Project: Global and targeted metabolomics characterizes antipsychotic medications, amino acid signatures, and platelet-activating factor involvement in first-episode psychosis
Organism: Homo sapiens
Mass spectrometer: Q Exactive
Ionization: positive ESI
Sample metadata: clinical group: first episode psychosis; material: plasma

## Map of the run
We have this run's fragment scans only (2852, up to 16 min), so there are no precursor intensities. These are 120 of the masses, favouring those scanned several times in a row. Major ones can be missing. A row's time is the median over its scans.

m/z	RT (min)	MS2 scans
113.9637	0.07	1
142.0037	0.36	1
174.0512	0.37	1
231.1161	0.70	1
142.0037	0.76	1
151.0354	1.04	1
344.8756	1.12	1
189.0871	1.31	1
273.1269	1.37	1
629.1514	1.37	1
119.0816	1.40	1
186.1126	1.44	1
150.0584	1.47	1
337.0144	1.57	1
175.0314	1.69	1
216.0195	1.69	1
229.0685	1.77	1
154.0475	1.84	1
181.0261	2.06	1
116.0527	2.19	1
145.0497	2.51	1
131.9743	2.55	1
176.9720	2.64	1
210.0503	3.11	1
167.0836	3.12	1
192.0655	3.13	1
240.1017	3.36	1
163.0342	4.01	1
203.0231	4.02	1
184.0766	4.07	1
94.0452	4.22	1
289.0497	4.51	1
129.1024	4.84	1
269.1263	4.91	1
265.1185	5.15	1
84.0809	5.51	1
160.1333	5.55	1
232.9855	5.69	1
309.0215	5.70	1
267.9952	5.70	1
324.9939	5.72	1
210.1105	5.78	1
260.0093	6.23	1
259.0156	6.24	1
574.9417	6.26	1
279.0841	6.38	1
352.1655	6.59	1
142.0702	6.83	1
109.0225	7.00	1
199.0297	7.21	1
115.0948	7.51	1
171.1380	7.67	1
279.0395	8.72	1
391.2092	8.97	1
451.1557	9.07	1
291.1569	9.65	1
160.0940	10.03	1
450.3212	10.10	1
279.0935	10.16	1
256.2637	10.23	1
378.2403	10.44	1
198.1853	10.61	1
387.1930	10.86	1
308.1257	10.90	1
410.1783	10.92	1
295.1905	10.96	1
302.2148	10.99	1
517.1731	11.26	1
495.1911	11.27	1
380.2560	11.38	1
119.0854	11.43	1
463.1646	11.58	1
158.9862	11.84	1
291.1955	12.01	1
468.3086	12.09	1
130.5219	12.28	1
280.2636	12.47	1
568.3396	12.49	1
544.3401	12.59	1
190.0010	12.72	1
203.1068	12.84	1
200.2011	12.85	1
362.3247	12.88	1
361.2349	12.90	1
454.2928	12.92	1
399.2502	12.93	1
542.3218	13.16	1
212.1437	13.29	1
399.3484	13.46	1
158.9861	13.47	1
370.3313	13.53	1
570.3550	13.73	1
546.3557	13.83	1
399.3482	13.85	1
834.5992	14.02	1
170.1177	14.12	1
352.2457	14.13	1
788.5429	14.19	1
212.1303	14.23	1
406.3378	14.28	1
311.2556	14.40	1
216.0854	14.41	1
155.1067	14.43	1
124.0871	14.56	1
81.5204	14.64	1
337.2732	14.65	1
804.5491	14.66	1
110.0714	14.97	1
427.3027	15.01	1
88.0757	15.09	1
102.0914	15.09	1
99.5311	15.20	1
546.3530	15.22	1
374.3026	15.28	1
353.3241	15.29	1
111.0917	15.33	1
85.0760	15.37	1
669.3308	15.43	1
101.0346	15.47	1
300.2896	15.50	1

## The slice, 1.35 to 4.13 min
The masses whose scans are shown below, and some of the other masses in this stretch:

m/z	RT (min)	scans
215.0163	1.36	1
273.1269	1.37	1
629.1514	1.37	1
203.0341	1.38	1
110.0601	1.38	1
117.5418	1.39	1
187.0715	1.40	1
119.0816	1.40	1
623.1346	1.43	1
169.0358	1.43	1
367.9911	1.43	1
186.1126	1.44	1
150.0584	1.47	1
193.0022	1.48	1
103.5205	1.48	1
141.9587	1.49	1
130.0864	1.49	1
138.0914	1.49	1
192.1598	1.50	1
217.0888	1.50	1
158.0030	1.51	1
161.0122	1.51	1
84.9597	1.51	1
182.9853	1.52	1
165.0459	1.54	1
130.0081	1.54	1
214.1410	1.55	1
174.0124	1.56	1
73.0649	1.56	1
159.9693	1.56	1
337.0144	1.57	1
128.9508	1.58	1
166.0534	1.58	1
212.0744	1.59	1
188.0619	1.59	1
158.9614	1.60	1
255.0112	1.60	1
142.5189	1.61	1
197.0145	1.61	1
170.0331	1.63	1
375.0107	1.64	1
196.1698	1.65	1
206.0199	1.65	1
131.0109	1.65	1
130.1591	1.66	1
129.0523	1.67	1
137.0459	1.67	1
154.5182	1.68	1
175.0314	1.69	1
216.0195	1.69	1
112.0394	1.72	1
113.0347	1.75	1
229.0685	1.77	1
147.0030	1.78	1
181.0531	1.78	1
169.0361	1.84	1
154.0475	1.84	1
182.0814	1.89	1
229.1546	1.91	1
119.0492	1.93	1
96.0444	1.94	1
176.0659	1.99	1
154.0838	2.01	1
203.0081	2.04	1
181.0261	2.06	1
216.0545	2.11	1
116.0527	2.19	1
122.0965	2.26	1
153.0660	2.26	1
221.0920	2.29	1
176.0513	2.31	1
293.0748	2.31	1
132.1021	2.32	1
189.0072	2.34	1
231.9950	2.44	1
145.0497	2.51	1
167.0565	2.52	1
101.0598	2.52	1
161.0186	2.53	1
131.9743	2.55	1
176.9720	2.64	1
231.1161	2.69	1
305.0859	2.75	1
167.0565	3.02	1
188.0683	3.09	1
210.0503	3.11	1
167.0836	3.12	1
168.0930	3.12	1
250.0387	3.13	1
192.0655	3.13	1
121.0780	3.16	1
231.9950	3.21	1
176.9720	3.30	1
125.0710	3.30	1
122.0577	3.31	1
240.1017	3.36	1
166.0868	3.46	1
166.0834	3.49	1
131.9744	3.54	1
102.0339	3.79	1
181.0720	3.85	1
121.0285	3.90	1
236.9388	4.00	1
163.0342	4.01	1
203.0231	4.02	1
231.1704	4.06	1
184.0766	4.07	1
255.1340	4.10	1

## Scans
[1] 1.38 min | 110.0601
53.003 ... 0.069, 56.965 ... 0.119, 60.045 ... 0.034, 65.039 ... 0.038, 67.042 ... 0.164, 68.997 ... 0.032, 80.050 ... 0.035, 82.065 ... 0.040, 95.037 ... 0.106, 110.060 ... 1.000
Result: Composition C6H8NO+; not identified further. (p = 0.99).
Peak formulas, by exact mass: 110.060 = C6H8NO+ precursor; 95.037 = C5H5NO+•; 82.065 = C5H8N+; 80.050 = C5H6N+; 65.039 = C5H5+; 60.045 = C2H6NO+; 53.003 = C3HO+

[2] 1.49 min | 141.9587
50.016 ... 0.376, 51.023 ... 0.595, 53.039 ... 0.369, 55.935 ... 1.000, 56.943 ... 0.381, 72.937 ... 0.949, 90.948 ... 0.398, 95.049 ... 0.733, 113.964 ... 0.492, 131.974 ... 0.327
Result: Reads as iron adduct ion (FeC3H4NO2+). (p = 0.97)

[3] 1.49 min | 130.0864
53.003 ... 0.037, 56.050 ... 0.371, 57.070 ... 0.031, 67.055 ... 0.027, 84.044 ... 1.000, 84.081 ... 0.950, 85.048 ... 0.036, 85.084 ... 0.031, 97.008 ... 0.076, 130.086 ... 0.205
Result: Tentatively Pipecolic acid, O=C(O)C1CCCCN1 (C6H11NO2, [M+H]+). (p = 0.68).
Peak formulas, by exact mass: 130.086 = C6H12NO2+ precursor; 84.081 = C5H10N+; 84.044 = C4H6NO+; 56.050 = C3H6N+
Candidates for C6H11NO2 [M+H]+, with the chance of each: Pipecolic acid, O=C(O)C1CCCCN1 0.68; something else 0.32

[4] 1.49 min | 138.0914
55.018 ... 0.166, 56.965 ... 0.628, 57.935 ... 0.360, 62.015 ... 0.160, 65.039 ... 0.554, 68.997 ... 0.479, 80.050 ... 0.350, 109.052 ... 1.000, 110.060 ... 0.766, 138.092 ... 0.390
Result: Tentatively p-phenetidine, CCOc1ccc(N)cc1 (C8H11NO, [M+H]+). (p = 0.60).
Peak formulas, by exact mass: 138.092 = C8H12NO+ precursor; 110.060 = C6H8NO+; 109.052 = C6H7NO+•; 80.050 = C5H6N+; 65.039 = C5H5+; 55.018 = C3H3O+
Candidates for C8H11NO [M+H]+, with the chance of each: p-phenetidine, CCOc1ccc(N)cc1 0.60; o-phenetidine, CCOc1ccccc1N 0.05; something else 0.35

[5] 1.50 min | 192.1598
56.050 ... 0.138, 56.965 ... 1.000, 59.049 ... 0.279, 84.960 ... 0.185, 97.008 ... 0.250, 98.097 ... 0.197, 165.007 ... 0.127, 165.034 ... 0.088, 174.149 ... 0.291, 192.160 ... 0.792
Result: Composition C9H22NO3+; not identified further.

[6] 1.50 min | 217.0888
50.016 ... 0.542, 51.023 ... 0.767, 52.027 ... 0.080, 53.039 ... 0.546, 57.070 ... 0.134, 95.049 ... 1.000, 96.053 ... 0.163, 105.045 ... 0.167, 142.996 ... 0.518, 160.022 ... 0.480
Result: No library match. Formula candidates: C10H17O3S+ 0.16. Fragments with one fitting formula: 95.049 C6H7O+, 57.070 C4H9+, 53.039 C4H5+, 51.023 C4H3+.

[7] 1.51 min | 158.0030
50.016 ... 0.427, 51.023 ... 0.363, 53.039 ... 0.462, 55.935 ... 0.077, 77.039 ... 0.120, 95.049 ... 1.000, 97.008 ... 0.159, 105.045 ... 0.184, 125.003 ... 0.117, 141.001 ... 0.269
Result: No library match. No formula scored well.

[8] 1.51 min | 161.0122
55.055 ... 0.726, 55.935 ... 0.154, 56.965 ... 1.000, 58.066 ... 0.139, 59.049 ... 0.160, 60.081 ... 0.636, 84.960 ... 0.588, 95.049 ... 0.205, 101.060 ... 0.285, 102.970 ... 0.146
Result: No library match. No formula scored well.

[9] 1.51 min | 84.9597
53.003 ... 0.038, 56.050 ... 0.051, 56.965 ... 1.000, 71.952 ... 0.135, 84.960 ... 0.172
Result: Likely inorganic or metal-containing ion. (p = 0.80)

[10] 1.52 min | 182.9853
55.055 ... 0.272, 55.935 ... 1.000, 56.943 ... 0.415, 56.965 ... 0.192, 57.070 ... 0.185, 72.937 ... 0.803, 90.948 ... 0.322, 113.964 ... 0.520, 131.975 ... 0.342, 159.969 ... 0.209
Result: Likely inorganic or metal-containing ion. (p = 0.80)

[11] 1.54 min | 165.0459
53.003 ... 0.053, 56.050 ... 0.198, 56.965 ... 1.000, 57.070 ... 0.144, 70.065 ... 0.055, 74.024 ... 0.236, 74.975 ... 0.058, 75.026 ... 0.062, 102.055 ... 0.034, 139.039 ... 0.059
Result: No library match. No formula scored well. Fragments with one fitting formula: 74.024 C2H4NO2+.

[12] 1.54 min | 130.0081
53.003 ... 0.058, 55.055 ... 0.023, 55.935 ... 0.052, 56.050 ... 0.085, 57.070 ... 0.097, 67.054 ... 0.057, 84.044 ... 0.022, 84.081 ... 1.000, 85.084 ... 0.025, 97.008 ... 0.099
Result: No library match. No formula scored well.

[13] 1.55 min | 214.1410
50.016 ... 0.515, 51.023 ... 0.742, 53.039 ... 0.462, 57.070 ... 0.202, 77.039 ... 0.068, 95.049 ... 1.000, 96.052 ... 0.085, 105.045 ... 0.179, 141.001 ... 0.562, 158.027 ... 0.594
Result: Likely Triisopropanolamine, CC(O)CN(CC(C)O)CC(C)O (C9H21NO3, [M+Na]+). (p = 0.78). Class: Organonitrogen compounds. This ion alone may not settle the call.
Peak formulas, by exact mass: 95.049 = C6H7O+; 77.039 = C6H5+; 57.070 = C4H9+; 53.039 = C4H5+; 51.023 = C4H3+; 50.016 = C4H2+•

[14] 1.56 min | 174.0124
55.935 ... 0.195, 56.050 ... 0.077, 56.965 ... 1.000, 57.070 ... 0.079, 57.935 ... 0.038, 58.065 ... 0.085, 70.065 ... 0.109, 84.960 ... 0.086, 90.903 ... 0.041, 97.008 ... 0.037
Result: Likely inorganic or metal-containing ion. (p = 0.80)

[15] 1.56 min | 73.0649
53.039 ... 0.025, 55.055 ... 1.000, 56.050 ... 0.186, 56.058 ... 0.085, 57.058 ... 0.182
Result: C4H9O+; most likely C4H8O as [M+H]+. No structure assigned. (p = 0.97). Class: Organooxygen compounds.
Peak formulas, by exact mass: 55.055 = C4H7+
Candidates for C4H8O [M+H]+, with the chance of each: 2-methylpropanal, CC(C)C=O 0.34; Butanone, CCC(C)=O 0.11; something else 0.55

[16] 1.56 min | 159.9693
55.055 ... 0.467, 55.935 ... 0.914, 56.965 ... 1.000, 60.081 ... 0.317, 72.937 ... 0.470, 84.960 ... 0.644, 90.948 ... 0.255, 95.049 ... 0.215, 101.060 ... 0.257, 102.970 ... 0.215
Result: Reads as iron adduct ion (FeC3H6NO3+). A better scan would help confirm this. (p = 0.95)

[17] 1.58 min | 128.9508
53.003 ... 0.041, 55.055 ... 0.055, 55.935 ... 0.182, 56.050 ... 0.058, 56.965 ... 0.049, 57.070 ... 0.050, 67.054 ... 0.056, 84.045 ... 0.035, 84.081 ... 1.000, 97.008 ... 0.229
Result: Reads as iron adduct ion (FeC2H3NO2+). A better scan would help confirm this. (p = 0.95)

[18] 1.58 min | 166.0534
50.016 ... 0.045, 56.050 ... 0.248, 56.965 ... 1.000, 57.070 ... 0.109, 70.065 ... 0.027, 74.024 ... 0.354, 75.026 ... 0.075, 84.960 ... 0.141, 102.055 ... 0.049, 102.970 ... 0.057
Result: Composition C5H12NO3S+; not identified further. Some main peaks are unassigned, so the spectrum may be mixed.

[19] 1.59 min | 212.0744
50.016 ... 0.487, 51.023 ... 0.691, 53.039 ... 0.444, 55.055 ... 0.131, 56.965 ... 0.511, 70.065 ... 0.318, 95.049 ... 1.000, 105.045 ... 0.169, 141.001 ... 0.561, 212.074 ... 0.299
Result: Best ion formula, uncertain: C10H14NO2S+. (p = 0.54).
Peak formulas, by exact mass: 212.074 = C10H14NO2S+ precursor; 141.001 = C6H5O2S+; 95.049 = C6H7O+; 70.065 = C4H8N+; 55.055 = C4H7+; 53.039 = C4H5+; 51.023 = C4H3+; 50.016 = C4H2+•
Candidates for C10H13NO2S [M+H]+, with the chance of each: 1-(benzenesulfonyl)pyrrolidine, O=S(=O)(c1ccccc1)N1CCCC1 0.44; something else 0.56

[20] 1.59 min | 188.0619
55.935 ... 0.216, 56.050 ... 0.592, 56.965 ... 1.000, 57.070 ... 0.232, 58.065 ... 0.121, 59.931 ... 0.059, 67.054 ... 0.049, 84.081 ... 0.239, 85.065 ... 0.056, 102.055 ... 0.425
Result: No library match. No formula scored well.

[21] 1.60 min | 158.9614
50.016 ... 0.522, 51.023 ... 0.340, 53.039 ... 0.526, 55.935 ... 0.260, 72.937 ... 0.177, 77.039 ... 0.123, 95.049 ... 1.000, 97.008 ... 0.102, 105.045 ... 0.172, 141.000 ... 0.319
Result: Likely salt cluster ion. A better scan would help confirm this. (p = 0.95)

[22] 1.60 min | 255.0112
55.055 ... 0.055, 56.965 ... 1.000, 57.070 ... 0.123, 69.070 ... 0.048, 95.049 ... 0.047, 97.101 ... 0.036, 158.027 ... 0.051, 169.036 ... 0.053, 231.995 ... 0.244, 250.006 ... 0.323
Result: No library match. No formula scored well.

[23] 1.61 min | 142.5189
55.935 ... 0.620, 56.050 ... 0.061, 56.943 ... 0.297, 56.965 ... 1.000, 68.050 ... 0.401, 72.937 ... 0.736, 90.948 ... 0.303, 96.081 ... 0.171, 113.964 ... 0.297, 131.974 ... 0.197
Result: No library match. No formula scored well.

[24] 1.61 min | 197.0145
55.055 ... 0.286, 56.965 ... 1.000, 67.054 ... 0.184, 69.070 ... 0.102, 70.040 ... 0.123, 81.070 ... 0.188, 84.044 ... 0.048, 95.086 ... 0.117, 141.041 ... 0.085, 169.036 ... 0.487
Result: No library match. No formula scored well. Fragments with one fitting formula: 70.040 C2H4N3+.

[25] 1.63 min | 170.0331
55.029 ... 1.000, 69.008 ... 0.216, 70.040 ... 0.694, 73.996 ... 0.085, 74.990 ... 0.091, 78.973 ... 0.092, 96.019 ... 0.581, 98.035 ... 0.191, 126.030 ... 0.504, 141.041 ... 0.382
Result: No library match. No formula scored well. Fragments with one fitting formula: 96.019 C3H2N3O+, 69.008 C2HN2O+, 55.029 C2H3N2+.

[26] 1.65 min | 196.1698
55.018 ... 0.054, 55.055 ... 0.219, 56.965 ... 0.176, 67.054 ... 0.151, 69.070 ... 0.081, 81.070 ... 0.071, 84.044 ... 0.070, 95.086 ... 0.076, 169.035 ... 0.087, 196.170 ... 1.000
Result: C12H22NO+; most likely C12H21NO as [M+H]+. No structure assigned. (p = 0.82).
Peak formulas, by exact mass: 196.170 = C12H22NO+ precursor; 95.086 = C7H11+; 84.044 = C4H6NO+; 81.070 = C6H9+; 69.070 = C5H9+; 67.054 = C5H7+; 55.055 = C4H7+; 55.018 = C3H3O+

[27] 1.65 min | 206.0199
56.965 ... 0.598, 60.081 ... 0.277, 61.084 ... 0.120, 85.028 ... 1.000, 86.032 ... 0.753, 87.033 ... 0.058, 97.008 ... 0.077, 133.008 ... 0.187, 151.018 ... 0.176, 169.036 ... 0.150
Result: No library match. No formula scored well. Fragments with one fitting formula: 85.028 C4H5O2+.

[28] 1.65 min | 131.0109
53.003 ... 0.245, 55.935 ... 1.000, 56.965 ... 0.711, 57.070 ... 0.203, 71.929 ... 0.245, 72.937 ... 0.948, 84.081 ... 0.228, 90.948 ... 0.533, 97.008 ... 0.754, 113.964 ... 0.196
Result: Likely inorganic or metal-containing ion. (p = 0.65)

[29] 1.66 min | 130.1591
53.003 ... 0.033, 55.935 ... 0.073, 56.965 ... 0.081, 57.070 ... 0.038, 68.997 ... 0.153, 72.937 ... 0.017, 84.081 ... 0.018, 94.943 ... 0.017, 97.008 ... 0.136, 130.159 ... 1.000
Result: Best ion formula, uncertain: C8H20N+. A better scan would help confirm this.

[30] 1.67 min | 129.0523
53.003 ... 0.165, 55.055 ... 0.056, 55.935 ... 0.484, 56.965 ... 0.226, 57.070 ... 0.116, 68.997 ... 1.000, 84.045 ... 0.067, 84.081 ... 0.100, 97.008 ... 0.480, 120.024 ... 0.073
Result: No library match. No formula scored well. Fragments with one fitting formula: 84.045 C4H6NO+, 57.070 C4H9+.

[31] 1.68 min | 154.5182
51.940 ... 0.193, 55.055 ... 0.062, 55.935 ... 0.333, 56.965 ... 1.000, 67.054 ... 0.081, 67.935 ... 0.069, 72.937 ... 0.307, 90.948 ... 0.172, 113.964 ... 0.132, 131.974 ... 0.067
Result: Likely inorganic or metal-containing ion. (p = 0.80)

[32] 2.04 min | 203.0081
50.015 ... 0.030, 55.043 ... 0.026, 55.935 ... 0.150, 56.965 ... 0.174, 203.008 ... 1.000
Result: Likely inorganic or metal-containing ion. (p = 0.80)

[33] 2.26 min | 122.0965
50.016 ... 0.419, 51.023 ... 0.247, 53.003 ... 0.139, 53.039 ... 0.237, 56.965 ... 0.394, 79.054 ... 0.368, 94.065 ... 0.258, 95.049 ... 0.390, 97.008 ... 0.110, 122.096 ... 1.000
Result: Composition C8H12N+; not identified further. (p = 0.94).
Peak formulas, by exact mass: 122.096 = C8H12N+ precursor; 94.065 = C6H8N+; 79.054 = C6H7+; 53.039 = C4H5+; 51.023 = C4H3+; 50.016 = C4H2+•

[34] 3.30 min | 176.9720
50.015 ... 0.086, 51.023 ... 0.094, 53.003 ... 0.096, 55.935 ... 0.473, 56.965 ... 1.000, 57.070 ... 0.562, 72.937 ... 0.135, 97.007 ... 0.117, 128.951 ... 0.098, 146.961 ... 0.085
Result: Likely inorganic or metal-containing ion. (p = 0.80)

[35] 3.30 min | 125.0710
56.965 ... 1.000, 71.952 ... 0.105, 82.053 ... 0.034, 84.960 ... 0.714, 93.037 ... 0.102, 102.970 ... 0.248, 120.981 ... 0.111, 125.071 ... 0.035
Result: Best ion formula, uncertain: C6H9N2O+. This spectrum alone may not be enough to confirm it. Some main peaks are unassigned, so the spectrum may be mixed.

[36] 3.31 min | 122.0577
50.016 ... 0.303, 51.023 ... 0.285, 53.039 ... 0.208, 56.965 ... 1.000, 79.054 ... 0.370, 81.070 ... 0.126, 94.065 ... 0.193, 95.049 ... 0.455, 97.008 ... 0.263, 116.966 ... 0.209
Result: Composition C5H9NNaO+; not identified further. This ion alone may not settle the call. Some main peaks are unassigned, so the spectrum may be mixed.

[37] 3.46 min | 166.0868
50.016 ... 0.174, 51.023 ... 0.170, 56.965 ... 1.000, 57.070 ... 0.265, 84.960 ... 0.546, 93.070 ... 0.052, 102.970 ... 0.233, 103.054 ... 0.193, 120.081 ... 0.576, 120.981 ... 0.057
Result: Composition C9H12NO2+; not identified further. Some main peaks are unassigned, so the spectrum may be mixed.

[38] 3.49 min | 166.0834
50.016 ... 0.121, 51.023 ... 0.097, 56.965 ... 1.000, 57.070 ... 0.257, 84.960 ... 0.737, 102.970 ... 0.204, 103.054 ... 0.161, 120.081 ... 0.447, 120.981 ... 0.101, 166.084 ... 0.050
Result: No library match. No formula scored well. Fragments with one fitting formula: 57.070 C4H9+.

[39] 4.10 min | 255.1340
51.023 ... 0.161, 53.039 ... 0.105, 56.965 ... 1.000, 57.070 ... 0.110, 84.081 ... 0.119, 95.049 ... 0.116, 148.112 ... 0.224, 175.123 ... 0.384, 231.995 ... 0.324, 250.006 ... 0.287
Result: Best ion formula, uncertain: C12H19N2O4+. This spectrum alone may not be enough to confirm it. Some main peaks are unassigned, so the spectrum may be mixed.

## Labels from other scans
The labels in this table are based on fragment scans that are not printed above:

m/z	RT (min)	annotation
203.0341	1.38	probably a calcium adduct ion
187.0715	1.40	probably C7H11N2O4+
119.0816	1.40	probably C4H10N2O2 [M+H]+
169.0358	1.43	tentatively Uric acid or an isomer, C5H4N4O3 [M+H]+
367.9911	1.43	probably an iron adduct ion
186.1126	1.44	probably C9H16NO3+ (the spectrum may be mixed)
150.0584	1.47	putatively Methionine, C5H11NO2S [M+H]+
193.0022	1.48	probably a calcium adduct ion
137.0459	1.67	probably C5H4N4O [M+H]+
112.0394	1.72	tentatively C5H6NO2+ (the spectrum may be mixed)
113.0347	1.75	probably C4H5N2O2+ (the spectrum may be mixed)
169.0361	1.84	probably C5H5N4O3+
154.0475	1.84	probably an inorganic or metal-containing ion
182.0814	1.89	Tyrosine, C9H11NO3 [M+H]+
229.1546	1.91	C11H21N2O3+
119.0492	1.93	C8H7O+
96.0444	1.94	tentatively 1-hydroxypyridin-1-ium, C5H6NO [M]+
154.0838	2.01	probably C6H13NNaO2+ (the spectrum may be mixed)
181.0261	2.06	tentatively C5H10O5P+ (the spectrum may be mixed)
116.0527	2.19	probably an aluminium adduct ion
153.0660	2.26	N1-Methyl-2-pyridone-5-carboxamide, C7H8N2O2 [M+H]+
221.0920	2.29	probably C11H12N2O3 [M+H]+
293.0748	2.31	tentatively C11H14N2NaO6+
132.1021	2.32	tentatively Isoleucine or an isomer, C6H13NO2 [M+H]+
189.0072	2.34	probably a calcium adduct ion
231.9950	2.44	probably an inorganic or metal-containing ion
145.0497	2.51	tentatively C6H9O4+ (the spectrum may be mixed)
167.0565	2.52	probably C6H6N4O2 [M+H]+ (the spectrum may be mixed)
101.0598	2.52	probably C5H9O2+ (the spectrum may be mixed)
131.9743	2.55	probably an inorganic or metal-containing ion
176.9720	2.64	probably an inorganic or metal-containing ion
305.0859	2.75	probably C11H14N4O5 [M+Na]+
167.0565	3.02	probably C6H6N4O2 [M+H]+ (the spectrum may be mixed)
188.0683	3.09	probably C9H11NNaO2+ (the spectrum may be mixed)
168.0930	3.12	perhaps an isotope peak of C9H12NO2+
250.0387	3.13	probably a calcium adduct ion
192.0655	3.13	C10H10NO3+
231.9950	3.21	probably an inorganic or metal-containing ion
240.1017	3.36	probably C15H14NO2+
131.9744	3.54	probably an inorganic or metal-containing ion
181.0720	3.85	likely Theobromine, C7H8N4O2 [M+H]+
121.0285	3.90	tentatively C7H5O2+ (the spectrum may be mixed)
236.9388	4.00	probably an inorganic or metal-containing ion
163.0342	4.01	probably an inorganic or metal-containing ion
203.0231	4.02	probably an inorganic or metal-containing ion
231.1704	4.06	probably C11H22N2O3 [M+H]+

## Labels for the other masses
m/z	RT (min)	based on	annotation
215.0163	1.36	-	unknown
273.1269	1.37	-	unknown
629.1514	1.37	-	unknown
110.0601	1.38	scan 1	C6H8NO+
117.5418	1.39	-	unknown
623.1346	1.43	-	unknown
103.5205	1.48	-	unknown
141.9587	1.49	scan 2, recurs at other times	probably an iron adduct ion (perhaps background, or a peak's tail)
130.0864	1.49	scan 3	tentatively Pipecolic acid, C6H11NO2 [M+H]+
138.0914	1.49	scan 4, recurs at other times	tentatively p-phenetidine, C8H11NO [M+H]+ (perhaps background, or a peak's tail)
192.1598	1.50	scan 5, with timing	probably [M+H]+ of the molecule that gives 214.1410 (likely Triisopropanolamine), usually a lab contaminant
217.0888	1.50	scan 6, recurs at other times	unknown (perhaps background, or a peak's tail)
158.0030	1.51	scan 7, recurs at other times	unknown (perhaps background, or a peak's tail)
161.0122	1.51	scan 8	unknown
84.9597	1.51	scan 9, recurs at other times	probably an inorganic or metal-containing ion (perhaps background, or a peak's tail)
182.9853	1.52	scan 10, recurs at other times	probably an inorganic or metal-containing ion (perhaps background, or a peak's tail)
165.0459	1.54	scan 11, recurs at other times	unknown (perhaps background, or a peak's tail)
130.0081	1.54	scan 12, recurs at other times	unknown (perhaps background, or a peak's tail)
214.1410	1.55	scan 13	likely Triisopropanolamine, C9H21NO3 [M+Na]+, usually a lab contaminant
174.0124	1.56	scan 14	probably an inorganic or metal-containing ion
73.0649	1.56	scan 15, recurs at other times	probably C4H8O [M+H]+ (perhaps background, or a peak's tail)
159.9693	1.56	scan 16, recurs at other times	probably an iron adduct ion (perhaps background, or a peak's tail)
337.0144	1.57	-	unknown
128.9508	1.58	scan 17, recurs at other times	probably an iron adduct ion (perhaps background, or a peak's tail)
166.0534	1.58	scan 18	probably C5H12NO3S+ (the spectrum may be mixed)
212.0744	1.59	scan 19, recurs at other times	tentatively C10H14NO2S+ (perhaps background, or a peak's tail)
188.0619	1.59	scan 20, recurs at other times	unknown (perhaps background, or a peak's tail)
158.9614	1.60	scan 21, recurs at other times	probably a salt cluster ion (perhaps background, or a peak's tail)
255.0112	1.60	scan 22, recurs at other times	unknown (perhaps background, or a peak's tail)
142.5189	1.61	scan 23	unknown
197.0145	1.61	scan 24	unknown
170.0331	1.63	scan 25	unknown
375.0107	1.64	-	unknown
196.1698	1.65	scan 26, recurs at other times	probably C12H21NO [M+H]+ (perhaps background, or a peak's tail)
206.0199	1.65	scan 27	unknown
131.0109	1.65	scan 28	probably an inorganic or metal-containing ion
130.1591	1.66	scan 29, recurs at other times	tentatively C8H20N+ (perhaps background, or a peak's tail)
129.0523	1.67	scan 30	unknown
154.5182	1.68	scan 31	probably an inorganic or metal-containing ion
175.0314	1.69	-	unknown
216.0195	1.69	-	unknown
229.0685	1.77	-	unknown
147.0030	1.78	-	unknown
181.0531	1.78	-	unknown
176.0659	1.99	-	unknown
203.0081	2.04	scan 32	probably an inorganic or metal-containing ion
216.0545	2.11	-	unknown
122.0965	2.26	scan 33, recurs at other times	C8H12N+ (perhaps background, or a peak's tail)
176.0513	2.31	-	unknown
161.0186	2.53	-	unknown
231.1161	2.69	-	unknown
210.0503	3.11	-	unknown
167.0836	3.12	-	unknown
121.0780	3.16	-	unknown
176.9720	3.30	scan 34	probably an inorganic or metal-containing ion
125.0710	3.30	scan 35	tentatively C6H9N2O+ (the spectrum may be mixed)
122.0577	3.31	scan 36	probably C5H9NNaO+ (the spectrum may be mixed)
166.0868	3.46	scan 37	probably C9H12NO2+ (the spectrum may be mixed)
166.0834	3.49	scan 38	unknown
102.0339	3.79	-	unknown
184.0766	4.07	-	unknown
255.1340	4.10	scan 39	tentatively C12H19N2O4+ (the spectrum may be mixed)

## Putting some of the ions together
- At 1.55 min, 2 masses probably come from one molecule, likely Triisopropanolamine (C9H21NO3), usually a lab contaminant: 214.1410 [M+Na]+ and 192.1598 [M+H]+.